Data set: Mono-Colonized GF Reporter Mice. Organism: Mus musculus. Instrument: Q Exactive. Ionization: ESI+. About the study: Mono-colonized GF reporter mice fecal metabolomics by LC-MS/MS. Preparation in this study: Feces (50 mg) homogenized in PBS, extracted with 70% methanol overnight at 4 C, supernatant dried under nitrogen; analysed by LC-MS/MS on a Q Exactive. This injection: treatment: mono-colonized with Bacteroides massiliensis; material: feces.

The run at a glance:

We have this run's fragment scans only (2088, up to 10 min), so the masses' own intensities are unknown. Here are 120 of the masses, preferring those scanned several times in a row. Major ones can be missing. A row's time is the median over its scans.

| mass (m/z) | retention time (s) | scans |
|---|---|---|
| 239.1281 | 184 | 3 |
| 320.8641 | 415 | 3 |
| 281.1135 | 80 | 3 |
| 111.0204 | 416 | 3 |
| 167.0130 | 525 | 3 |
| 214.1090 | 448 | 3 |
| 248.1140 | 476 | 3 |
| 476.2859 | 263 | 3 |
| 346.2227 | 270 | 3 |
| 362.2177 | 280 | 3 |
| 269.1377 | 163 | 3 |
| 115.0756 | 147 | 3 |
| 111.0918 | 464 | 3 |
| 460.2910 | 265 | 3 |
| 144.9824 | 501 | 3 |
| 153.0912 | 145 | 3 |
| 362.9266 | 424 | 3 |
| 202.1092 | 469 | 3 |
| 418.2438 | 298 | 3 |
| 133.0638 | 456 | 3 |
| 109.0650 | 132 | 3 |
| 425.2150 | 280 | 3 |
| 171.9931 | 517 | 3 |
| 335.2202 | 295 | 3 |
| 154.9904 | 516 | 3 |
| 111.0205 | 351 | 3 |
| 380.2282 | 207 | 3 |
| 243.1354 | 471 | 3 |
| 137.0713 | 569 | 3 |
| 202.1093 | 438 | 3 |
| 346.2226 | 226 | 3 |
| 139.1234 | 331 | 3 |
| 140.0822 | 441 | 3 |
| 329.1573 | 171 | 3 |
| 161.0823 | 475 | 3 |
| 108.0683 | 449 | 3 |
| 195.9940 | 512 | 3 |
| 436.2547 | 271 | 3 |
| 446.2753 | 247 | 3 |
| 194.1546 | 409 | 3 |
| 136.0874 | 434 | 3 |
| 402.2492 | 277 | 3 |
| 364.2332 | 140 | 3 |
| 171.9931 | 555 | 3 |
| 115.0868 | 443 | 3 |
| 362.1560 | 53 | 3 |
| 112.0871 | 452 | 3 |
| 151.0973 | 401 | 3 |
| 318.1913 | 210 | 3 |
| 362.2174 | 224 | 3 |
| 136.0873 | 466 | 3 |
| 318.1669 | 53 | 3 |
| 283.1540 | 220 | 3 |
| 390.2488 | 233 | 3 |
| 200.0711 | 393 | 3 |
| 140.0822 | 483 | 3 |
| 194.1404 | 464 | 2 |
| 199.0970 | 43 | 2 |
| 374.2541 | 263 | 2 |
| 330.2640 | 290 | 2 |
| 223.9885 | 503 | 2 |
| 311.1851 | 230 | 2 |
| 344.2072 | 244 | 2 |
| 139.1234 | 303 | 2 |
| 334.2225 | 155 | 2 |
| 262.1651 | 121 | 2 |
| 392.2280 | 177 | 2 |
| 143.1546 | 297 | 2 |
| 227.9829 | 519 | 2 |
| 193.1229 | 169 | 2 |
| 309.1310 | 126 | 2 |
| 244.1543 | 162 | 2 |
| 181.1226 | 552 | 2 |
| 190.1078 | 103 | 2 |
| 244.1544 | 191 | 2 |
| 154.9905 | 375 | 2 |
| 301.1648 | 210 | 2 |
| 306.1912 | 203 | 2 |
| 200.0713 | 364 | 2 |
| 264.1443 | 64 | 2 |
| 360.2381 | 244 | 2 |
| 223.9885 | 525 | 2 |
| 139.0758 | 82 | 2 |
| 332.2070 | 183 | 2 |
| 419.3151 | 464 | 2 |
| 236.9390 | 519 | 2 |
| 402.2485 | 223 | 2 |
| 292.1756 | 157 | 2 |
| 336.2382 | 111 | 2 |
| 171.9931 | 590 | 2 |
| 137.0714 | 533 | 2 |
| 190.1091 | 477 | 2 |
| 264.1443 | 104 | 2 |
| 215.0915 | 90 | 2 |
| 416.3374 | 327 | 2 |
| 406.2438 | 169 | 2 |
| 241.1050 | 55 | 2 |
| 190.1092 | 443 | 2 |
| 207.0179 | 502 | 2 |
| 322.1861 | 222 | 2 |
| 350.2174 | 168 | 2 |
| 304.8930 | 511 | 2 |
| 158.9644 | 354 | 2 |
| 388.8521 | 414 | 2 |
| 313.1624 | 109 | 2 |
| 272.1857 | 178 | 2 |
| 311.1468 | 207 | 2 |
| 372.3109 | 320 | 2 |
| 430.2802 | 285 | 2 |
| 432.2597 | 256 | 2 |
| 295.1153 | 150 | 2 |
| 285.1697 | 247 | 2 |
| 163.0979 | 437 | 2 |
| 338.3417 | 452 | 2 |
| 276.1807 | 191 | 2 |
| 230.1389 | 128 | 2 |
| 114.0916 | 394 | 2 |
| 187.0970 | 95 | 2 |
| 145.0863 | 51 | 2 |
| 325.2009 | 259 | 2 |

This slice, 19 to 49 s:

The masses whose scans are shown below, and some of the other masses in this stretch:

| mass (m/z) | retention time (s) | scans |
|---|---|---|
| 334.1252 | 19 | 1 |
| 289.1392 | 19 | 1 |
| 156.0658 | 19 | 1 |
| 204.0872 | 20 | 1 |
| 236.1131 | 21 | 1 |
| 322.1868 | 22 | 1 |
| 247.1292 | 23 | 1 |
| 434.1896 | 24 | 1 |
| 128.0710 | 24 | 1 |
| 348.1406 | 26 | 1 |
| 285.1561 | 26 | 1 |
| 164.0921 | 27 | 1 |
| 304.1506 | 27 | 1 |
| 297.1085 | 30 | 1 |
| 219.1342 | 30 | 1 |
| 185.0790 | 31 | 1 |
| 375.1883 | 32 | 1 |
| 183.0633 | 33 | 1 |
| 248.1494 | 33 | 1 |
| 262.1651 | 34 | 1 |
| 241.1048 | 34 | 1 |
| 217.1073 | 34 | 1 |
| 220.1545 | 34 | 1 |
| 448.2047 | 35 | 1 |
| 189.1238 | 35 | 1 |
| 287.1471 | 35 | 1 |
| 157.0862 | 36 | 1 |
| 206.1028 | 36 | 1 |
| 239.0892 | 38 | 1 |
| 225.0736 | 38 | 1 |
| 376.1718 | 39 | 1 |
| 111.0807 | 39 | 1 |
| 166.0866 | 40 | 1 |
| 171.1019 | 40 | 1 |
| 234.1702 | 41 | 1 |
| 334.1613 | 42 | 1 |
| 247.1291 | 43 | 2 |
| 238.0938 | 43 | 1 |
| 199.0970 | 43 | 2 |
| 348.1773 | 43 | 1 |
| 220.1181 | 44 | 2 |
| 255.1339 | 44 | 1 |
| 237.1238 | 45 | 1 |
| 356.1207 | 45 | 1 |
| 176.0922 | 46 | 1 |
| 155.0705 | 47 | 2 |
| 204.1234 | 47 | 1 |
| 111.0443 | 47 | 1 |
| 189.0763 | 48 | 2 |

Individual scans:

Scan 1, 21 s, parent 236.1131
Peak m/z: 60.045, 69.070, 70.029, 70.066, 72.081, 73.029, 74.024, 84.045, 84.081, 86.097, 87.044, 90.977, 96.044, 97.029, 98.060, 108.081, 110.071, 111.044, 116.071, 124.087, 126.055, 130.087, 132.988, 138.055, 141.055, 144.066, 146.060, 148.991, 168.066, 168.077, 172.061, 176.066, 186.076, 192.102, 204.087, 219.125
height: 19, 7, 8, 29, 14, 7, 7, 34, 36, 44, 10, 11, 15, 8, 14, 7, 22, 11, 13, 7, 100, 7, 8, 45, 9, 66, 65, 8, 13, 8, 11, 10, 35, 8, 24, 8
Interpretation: Likely Methyl 2-acetamido-2-deoxy-glucopyranoside, COC1OC(CO)C(O)C(O)C1NC(C)=O or a close isomer (C9H17NO6, [M+H]+). Likely class: Organooxygen compounds.
Structure candidates for C9H17NO6 [M+H]+, most likely first: Methyl 2-acetamido-2-deoxy-glucopyranoside, COC1OC(CO)C(O)C(O)C1NC(C)=O: 44%; COC1C(O)C(CO)OC(O)C1NC(C)=O: 15%; COC1OC(CO)C(NC(C)=O)C(O)C1O: 4%; COC1OC(CO)C(O)C(NC(C)=O)C1O: 4%; COC1C(CO)OC(O)C(NC(C)=O)C1O: 3%; not listed: 30%
Assigned peaks: 60.045 C2H6NO+ loss of C7H12O5; 69.070 C5H9+ loss of C4H9NO6; 70.029 C3H4NO+ loss of C6H14O5; 70.066 C4H8N+ loss of C5H10O6; 72.081 C4H10N+ loss of C5H8O6; 73.029 C3H5O2+ loss of C6H13NO4; 74.024 C2H4NO2+ loss of C7H14O4; 84.045 C4H6NO+ loss of C5H12O5; 84.081 C5H10N+ loss of C4H8O6; 86.097 C5H12N+ loss of C4H6O6; 87.044 C4H7O2+ loss of C5H11NO4; 96.044 C5H6NO+; 97.029 C5H5O2+; 98.060 C5H8NO+ loss of C4H10O5; 108.081 C7H10N+; 111.044 C6H7O2+; 116.071 C5H10NO2+ loss of C4H8O4; 126.055 C6H8NO2+; 130.087 C6H12NO2+ loss of C3H6O4; 138.055 C7H8NO2+; 141.055 C7H9O3+; 144.066 C6H10NO3+ loss of C3H8O3; 146.060 C9H8NO+; 168.066 C8H10NO3+; 172.061 C7H10NO4+; 186.076 C8H12NO4+; 204.087 C8H14NO5+ loss of CH4O

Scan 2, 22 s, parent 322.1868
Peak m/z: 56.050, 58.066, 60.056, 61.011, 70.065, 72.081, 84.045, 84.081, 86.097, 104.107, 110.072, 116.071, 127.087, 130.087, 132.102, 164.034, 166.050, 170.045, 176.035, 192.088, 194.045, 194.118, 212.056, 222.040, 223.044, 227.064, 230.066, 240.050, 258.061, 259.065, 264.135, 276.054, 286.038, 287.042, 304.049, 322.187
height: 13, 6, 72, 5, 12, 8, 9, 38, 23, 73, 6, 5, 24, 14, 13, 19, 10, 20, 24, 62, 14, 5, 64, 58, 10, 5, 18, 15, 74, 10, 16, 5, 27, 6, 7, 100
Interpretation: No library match. No confident formula. By mass alone: 132.102 C6H14NO2+, 130.087 C6H12NO2+, 127.087 C6H11N2O+, 116.071 C5H10NO2+, 110.072 C5H8N3+, 104.107 C5H14NO+, 86.097 C5H12N+, 84.081 C5H10N+, 84.045 C4H6NO+, 72.081 C4H10N+, 70.065 C4H8N+, 58.066 C3H8N+, 56.050 C3H6N+. Possible markers: 104.107 (choline), 86.097 (leucine or isoleucine immonium), 84.081 (lysine or pipecolate immonium).

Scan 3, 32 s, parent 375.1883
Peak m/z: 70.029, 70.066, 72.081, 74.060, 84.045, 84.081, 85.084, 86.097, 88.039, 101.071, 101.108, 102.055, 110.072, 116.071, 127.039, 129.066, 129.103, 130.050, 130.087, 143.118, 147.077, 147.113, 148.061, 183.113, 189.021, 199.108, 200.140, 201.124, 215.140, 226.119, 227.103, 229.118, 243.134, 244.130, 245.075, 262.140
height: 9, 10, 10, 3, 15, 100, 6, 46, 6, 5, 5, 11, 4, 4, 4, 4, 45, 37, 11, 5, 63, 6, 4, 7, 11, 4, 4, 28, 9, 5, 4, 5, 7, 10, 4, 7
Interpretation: [M+H]+ of C15H26N4O7; a weak lead is Leu-Asp-Gln, CC(C)CC(N)C(=O)NC(CC(=O)O)C(=O)NC(CCC(N)=O)C(=O)O or something close to it.
Assigned peaks: 70.029 C3H4NO+; 70.066 C4H8N+; 72.081 C4H10N+; 84.045 C4H6NO+; 84.081 C5H10N+; 86.097 C5H12N+; 88.039 C3H6NO2+; 101.071 C4H9N2O+; 101.108 C5H13N2+; 102.055 C4H8NO2+; 110.072 C5H8N3+; 116.071 C5H10NO2+; 129.066 C5H9N2O2+; 129.103 C6H13N2O+; 130.050 C5H8NO3+; 130.087 C6H12NO2+; 143.118 C7H15N2O+; 147.077 C5H11N2O3+; 147.113 C6H15N2O2+; 148.061 C5H10NO4+; 183.113 C9H15N2O2+ loss of C6H12N2O5; 201.124 C9H17N2O3+ loss of C6H10N2O4; 215.140 C10H19N2O3+ loss of C5H8N2O4; 226.119 C10H16N3O3+ loss of C5H11NO4; 229.118 C10H17N2O4+ loss of C5H10N2O3; 243.134 C11H19N2O4+ loss of C4H8N2O3; 244.130 C10H18N3O4+ loss of C5H9NO3; 262.140 C10H20N3O5+ loss of C5H7NO2

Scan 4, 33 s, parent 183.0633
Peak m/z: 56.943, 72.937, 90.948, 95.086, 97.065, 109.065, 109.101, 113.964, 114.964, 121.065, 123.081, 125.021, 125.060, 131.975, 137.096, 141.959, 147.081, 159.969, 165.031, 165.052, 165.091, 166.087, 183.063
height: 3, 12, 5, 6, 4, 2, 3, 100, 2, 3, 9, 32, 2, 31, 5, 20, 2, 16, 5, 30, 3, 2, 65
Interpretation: The ion is C7H12NaO4+. This ion alone may not settle the call. Some main peaks are unassigned, so the spectrum may be mixed.

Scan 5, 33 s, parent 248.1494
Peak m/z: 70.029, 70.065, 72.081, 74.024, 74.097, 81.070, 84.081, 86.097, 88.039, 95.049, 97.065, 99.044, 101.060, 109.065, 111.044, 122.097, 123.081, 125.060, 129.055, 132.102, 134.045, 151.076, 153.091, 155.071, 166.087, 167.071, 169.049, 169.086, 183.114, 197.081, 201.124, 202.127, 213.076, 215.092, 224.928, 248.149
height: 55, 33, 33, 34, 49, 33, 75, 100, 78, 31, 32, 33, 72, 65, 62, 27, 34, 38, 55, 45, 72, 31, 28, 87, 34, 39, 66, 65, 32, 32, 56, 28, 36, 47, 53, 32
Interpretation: Ion formula probably C11H22NO5+. A better scan would help confirm this.
Assigned peaks: 70.029 C3H4NO+ loss of C8H18O4; 70.065 C4H8N+ loss of C7H14O5; 72.081 C4H10N+ loss of C7H12O5; 74.024 C2H4NO2+ loss of C9H18O3; 74.097 C4H12N+ loss of C7H10O5; 81.070 C6H9+ loss of C5H13NO5; 84.081 C5H10N+ loss of C6H12O5; 86.097 C5H12N+ loss of C6H10O5; 88.039 C3H6NO2+ loss of C8H16O3; 95.049 C6H7O+; 97.065 C6H9O+ loss of C5H13NO4; 99.044 C5H7O2+ loss of C6H15NO3; 101.060 C5H9O2+ loss of C6H13NO3; 109.065 C7H9O+; 111.044 C6H7O2+; 122.097 C8H12N+; 125.060 C7H9O2+; 129.055 C6H9O3+ loss of C5H13NO2; 132.102 C6H14NO2+ loss of C5H8O3; 134.045 C4H8NO4+ loss of C7H14O; 151.076 C9H11O2+; 153.091 C9H13O2+; 155.071 C8H11O3+; 166.087 C9H12NO2+; 167.071 C9H11O3+; 169.086 C9H13O3+; 248.149 precursor

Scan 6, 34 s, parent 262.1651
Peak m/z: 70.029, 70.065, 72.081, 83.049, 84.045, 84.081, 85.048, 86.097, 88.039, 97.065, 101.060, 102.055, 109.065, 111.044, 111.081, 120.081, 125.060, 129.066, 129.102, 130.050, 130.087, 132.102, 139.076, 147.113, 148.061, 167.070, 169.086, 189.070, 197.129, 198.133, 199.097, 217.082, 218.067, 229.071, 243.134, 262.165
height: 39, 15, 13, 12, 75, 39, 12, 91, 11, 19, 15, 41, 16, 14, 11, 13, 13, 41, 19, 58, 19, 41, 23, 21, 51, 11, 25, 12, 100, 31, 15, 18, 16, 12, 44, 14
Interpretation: The ion is C12H24NO5+. A better scan would help confirm this.
Assigned peaks: 83.049 C5H7O+ loss of C7H17NO4; 97.065 C6H9O+ loss of C6H15NO4; 101.060 C5H9O2+ loss of C7H15NO3; 109.065 C7H9O+; 111.044 C6H7O2+; 111.081 C7H11O+ loss of C5H13NO4; 125.060 C7H9O2+; 139.076 C8H11O2+; 167.070 C9H11O3+; 169.086 C9H13O3+; 199.097 C10H15O4+; 262.165 precursor

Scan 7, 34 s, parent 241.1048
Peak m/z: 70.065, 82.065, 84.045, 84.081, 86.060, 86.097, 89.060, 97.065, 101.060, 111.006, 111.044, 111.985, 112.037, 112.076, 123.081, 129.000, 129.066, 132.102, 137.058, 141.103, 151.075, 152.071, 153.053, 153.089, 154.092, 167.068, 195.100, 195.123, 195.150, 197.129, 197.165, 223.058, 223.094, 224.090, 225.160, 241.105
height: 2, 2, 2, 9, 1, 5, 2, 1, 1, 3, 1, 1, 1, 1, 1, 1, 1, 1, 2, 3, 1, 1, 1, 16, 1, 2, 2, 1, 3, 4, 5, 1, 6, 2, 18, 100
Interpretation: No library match. No confident formula. Losses from the precursor: H2O to 223.094, CH2O2 to 195.100. By mass alone: 132.102 C6H14NO2+, 112.076 C6H10NO+, 101.060 C5H9O2+, 97.065 C6H9O+, 89.060 C4H9O2+, 86.097 C5H12N+, 86.060 C4H8NO+, 84.081 C5H10N+, 84.045 C4H6NO+, 82.065 C5H8N+, 70.065 C4H8N+. Possible markers: 86.097 (leucine or isoleucine immonium), 84.081 (lysine or pipecolate immonium).

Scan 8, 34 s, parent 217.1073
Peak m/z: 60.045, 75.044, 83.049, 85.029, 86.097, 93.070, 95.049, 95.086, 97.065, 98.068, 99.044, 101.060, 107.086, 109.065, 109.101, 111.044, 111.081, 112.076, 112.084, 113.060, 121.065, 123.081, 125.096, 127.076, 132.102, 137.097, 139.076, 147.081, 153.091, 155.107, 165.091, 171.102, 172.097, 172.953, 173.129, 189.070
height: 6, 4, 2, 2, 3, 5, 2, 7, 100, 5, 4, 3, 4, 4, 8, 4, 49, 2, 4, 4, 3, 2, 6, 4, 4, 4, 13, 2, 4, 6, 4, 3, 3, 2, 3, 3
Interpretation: Likely formula C10H16O5 ([M+H]+, ion C10H17O5+).
Assigned peaks: 75.044 C3H7O2+ loss of C7H10O3; 93.070 C7H9+ loss of C3H8O5; 95.086 C7H11+ loss of C3H6O5; 97.065 C6H9O+ loss of C4H8O4; 109.101 C8H13+ loss of C2H4O5; 111.081 C7H11O+ loss of C3H6O4; 113.060 C6H9O2+ loss of C4H8O3; 125.096 C8H13O+ loss of C2H4O4; 139.076 C8H11O2+ loss of C2H6O3; 155.107 C9H15O2+ loss of CH2O3

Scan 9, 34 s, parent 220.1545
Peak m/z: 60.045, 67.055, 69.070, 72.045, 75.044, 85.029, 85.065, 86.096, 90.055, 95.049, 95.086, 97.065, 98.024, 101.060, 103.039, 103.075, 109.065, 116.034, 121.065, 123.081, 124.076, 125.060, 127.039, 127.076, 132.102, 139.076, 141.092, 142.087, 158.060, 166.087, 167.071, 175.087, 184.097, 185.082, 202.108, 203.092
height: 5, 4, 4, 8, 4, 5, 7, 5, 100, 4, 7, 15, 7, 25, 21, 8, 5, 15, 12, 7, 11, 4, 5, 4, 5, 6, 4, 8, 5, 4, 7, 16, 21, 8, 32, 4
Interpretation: Ion formula probably C10H22NO4+.
Assigned peaks: 60.045 C2H6NO+ loss of C8H16O3; 72.045 C3H6NO+ loss of C7H16O3; 75.044 C3H7O2+ loss of C7H15NO2; 85.029 C4H5O2+; 85.065 C5H9O+ loss of C5H13NO3; 86.096 C5H12N+ loss of C5H10O4; 90.055 C3H8NO2+ loss of C7H14O2; 95.049 C6H7O+; 95.086 C7H11+; 97.065 C6H9O+; 98.024 C4H4NO2+; 101.060 C5H9O2+ loss of C5H13NO2; 103.039 C4H7O3+ loss of C6H15NO; 103.075 C5H11O2+ loss of C5H11NO2; 109.065 C7H9O+; 116.034 C4H6NO3+; 121.065 C8H9O+; 124.076 C7H10NO+; 132.102 C6H14NO2+ loss of C4H8O2; 139.076 C8H11O2+; 142.087 C7H12NO2+

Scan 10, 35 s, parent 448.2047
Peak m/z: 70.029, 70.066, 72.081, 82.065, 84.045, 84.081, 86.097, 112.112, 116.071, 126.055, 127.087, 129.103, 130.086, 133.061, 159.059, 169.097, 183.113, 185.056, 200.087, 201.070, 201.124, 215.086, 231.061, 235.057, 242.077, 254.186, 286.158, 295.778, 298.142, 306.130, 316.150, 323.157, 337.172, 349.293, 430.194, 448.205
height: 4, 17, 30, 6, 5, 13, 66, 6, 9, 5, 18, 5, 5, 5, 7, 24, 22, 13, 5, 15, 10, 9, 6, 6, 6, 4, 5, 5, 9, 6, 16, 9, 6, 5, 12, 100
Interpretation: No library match. Tentative formulas, best first: C17H30N5O9+ 0.50. The first would be C17H29N5O9 as [M+H]+. If C17H30N5O9+: peaks explained: 430.194 C17H28N5O8+, 337.172 C12H25N4O7+, 323.157 C11H23N4O7+, 316.150 C13H22N3O6+, 306.130 C11H20N3O7+, 254.186 C13H24N3O2+, 242.077 C9H12N3O5+, 235.057 C7H11N2O7+, 231.061 C8H11N2O6+, 201.124 C9H17N2O3+, 185.056 C7H9N2O4+, 183.113 C9H15N2O2+, 169.097 C8H13N2O2+, 133.061 C4H9N2O3+, 130.086 C6H12NO2+, 129.103 C6H13N2O+, 127.087 C6H11N2O+, 126.055 C6H8NO2+, 116.071 C5H10NO2+, 112.112 C7H14N+, 86.097 C5H12N+, 84.081 C5H10N+, 84.045 C4H6NO+, 82.065 C5H8N+, 72.081 C4H10N+, 70.066 C4H8N+, 70.029 C3H4NO+. Losses from the precursor: H2O to 430.194.

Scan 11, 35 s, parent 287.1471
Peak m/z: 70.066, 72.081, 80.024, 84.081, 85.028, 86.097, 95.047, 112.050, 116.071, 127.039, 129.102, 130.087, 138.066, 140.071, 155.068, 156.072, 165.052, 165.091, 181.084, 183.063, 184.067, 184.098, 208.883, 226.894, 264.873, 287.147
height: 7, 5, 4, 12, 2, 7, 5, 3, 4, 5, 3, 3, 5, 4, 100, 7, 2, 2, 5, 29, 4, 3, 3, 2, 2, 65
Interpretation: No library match. No confident formula. By mass alone: 86.097 C5H12N+, 84.081 C5H10N+, 72.081 C4H10N+, 70.066 C4H8N+.

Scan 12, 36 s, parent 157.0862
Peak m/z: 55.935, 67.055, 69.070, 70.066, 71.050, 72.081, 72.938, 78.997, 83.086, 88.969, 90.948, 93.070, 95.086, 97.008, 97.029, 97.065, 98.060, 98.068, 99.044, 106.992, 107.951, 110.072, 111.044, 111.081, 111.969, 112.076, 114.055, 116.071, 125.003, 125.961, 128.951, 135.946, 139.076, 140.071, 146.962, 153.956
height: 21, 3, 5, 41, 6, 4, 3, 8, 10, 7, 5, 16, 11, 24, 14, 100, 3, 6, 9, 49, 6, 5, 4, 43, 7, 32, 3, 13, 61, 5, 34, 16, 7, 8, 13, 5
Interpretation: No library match. No confident formula. Losses from the precursor: CH2O2 to 111.081, C2H4O2 to 97.065, CH2O2 + H2O to 93.070. By mass alone: 116.071 C5H10NO2+, 112.076 C6H10NO+, 111.081 C7H11O+, 99.044 C5H7O2+, 97.065 C6H9O+, 97.029 C5H5O2+, 95.086 C7H11+, 93.070 C7H9+, 83.086 C6H11+, 71.050 C4H7O+, 69.070 C5H9+.

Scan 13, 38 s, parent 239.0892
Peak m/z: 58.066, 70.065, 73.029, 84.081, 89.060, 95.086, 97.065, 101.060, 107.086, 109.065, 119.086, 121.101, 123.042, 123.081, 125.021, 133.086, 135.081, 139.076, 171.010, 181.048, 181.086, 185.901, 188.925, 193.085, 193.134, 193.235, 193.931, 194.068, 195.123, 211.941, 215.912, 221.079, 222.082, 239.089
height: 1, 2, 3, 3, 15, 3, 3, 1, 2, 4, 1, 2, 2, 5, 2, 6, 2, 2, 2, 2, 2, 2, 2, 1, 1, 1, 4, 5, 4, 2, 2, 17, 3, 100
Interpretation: Appears at about the same time as scan 8, and together they fit one molecule, C10H16O5, as [M+H]+ there and [M+Na]+ here. From this scan alone: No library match. No confident formula. Losses from the precursor: H2O to 221.079, CH3NO to 194.068. By mass alone: 133.086 C6H13O3+, 109.065 C7H9O+, 107.086 C8H11+, 97.065 C6H9O+, 95.086 C7H11+, 89.060 C4H9O2+, 84.081 C5H10N+, 73.029 C3H5O2+, 70.065 C4H8N+, 58.066 C3H8N+. Possible markers: 133.086 (polyethylene glycol unit), 89.060 (polyethylene glycol unit), 84.081 (lysine or pipecolate immonium).

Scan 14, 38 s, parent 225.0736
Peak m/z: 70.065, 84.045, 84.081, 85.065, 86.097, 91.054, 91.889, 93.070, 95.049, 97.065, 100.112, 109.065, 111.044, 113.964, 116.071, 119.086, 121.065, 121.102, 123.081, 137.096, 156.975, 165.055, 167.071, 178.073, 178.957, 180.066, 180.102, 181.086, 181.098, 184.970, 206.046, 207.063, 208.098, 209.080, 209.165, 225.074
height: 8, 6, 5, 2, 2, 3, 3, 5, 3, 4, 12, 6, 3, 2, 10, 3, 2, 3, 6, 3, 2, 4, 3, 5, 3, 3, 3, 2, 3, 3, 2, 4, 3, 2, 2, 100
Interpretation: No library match. Tentative formulas, best first: C7H17N2O2S2+ 0.20. Losses from the precursor: H2O to 207.063. By mass alone: 116.071 C5H10NO2+, 111.044 C6H7O2+, 109.065 C7H9O+, 97.065 C6H9O+, 95.049 C6H7O+, 93.070 C7H9+, 85.065 C5H9O+, 84.045 C4H6NO+, 70.065 C4H8N+. Possible markers: 84.045 (glutamate or glutamine fragment), 70.065 (proline immonium).

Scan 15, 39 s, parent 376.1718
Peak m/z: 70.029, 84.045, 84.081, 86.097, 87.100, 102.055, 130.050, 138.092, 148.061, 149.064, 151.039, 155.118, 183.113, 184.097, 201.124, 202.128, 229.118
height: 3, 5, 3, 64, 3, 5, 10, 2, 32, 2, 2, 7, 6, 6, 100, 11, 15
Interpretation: Likely formula C15H25N3O8 ([M+H]+, ion C15H26N3O8+).
Structure candidates for C15H25N3O8 [M+H]+, most likely first: Asp-Ile-Glu, CCC(C)C(NC(=O)C(N)CC(=O)O)C(=O)NC(CCC(=O)O)C(=O)O: 11%; Asp-Leu-Glu, CC(C)CC(NC(=O)C(N)CC(=O)O)C(=O)NC(CCC(=O)O)C(=O)O: 9%; CC(C)CC(NC(=O)CC(N)C(=O)O)C(=O)NC(CCC(=O)O)C(=O)O (in silico): 4%; not listed: 76%
Assigned peaks: 84.045 C4H6NO+; 86.097 C5H12N+; 102.055 C4H8NO2+; 130.050 C5H8NO3+; 148.061 C5H10NO4+; 155.118 C8H15N2O+; 183.113 C9H15N2O2+ loss of C6H11NO6; 184.097 C9H14NO3+ loss of C6H12N2O5; 201.124 C9H17N2O3+ loss of C6H9NO5; 229.118 C10H17N2O4+ loss of C5H9NO4

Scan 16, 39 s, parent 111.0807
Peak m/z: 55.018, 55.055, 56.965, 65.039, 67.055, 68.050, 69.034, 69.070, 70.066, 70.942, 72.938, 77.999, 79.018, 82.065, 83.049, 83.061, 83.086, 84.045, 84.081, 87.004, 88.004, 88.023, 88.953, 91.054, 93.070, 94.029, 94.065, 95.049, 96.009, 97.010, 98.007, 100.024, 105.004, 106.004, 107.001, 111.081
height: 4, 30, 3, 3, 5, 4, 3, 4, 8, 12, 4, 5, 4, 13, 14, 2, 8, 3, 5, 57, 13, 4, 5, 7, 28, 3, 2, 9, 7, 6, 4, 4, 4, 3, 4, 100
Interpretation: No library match. No confident formula. Losses from the precursor: H2O to 93.070, CO to 83.086, C2H4 to 83.049. By mass alone: 95.049 C6H7O+, 93.070 C7H9+, 83.086 C6H11+, 83.049 C5H7O+, 82.065 C5H8N+, 70.066 C4H8N+, 69.070 C5H9+, 69.034 C4H5O+, 68.050 C4H6N+, 67.055 C5H7+, 55.055 C4H7+, 55.018 C3H3O+.

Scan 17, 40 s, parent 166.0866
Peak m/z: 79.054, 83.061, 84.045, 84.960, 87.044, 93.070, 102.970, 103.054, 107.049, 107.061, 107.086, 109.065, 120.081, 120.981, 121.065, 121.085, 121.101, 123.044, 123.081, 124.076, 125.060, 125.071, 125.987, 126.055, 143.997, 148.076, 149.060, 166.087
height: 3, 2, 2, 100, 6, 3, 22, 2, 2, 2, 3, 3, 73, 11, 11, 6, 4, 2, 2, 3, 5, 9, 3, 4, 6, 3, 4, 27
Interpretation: The ion is C9H12NO2+. Some main peaks are unassigned, so the spectrum may be mixed.

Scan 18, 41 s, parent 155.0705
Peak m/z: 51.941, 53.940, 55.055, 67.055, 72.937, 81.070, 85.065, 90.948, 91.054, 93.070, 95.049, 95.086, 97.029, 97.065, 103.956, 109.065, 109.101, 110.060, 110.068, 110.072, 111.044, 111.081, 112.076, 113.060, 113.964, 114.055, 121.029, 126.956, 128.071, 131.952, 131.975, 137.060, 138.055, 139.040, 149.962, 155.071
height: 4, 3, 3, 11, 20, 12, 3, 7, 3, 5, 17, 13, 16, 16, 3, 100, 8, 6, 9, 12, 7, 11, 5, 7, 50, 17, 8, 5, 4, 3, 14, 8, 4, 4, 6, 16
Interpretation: Ion formula probably C8H11O3+.
Assigned peaks: 67.055 C5H7+ loss of C3H4O3; 81.070 C6H9+ loss of C2H2O3; 93.070 C7H9+ loss of CH2O3; 95.049 C6H7O+ loss of C2H4O2; 97.029 C5H5O2+ loss of C3H6O; 97.065 C6H9O+ loss of C2H2O2; 109.065 C7H9O+ loss of CH2O2; 111.044 C6H7O2+ loss of C2H4O; 111.081 C7H11O+ loss of CO2; 113.060 C6H9O2+ loss of C2H2O; 121.029 C7H5O2+; 137.060 C8H9O2+ loss of H2O; 139.040 C7H7O3+ loss of CH4; 155.071 precursor

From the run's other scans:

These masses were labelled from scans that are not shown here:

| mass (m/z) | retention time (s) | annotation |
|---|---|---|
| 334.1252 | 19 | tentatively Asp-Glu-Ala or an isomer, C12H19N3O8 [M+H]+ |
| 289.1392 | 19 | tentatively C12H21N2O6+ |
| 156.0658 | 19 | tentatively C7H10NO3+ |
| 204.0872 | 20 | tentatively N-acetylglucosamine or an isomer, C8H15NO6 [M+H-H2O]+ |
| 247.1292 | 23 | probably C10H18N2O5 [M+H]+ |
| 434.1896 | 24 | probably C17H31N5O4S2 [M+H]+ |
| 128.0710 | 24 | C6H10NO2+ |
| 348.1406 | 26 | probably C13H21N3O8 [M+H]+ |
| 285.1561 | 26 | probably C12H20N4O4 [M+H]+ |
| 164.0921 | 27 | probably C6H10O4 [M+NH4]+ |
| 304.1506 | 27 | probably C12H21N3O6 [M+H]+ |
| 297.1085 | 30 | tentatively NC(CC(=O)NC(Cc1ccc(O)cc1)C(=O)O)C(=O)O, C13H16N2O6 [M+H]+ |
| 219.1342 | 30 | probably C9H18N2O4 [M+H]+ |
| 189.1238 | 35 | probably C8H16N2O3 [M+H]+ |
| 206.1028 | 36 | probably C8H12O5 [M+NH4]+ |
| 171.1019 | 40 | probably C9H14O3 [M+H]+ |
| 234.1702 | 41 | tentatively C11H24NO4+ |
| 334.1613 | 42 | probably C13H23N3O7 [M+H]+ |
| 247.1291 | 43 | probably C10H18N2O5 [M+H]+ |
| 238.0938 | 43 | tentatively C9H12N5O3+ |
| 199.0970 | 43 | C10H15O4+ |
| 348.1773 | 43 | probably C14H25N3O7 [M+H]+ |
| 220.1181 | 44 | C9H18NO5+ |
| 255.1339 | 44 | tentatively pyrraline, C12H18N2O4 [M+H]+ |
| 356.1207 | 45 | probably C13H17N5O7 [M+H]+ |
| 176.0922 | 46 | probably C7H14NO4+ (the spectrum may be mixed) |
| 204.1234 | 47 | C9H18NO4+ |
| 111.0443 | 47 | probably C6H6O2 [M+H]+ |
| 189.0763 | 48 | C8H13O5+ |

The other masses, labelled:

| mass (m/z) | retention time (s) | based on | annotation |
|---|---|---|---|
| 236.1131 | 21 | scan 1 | likely Methyl 2-acetamido-2-deoxy-glucopyranoside or an isomer, C9H17NO6 [M+H]+ |
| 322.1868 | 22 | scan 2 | unlabelled |
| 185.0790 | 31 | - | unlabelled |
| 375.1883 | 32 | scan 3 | tentatively Leu-Asp-Gln or an isomer, C15H26N4O7 [M+H]+ |
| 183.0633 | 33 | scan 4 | probably C7H12NaO4+ (the spectrum may be mixed) |
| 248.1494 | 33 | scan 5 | tentatively C11H22NO5+ |
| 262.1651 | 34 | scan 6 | probably C12H24NO5+ |
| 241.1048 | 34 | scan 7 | unlabelled |
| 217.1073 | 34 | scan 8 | probably C10H16O5 [M+H]+ |
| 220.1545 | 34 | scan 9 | tentatively C10H22NO4+ |
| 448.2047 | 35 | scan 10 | unlabelled |
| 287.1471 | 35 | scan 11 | unlabelled |
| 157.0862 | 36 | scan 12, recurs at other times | unlabelled (perhaps background, or a peak's tail) |
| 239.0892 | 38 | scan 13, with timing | probably [M+Na]+ of the molecule that gives 217.1073 (C10H16O5) |
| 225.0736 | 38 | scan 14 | unlabelled |
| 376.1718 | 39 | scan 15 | probably C15H25N3O8 [M+H]+ |
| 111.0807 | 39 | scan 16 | unlabelled |
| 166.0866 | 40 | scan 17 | probably C9H12NO2+ (the spectrum may be mixed) |
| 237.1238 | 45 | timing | probably [M+H-H2O]+ of the molecule that gives 255.1339 (tentatively pyrraline) |
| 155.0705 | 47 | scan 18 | tentatively C8H11O3+ |

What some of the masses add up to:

- At 34 s, 2 masses probably come from one molecule, C10H16O5: 217.1073 [M+H]+ and 239.0892 [M+Na]+.
- At 44 s, 2 masses probably come from one molecule, tentatively pyrraline (C12H18N2O4): 255.1339 [M+H]+ and 237.1238 [M+H-H2O]+.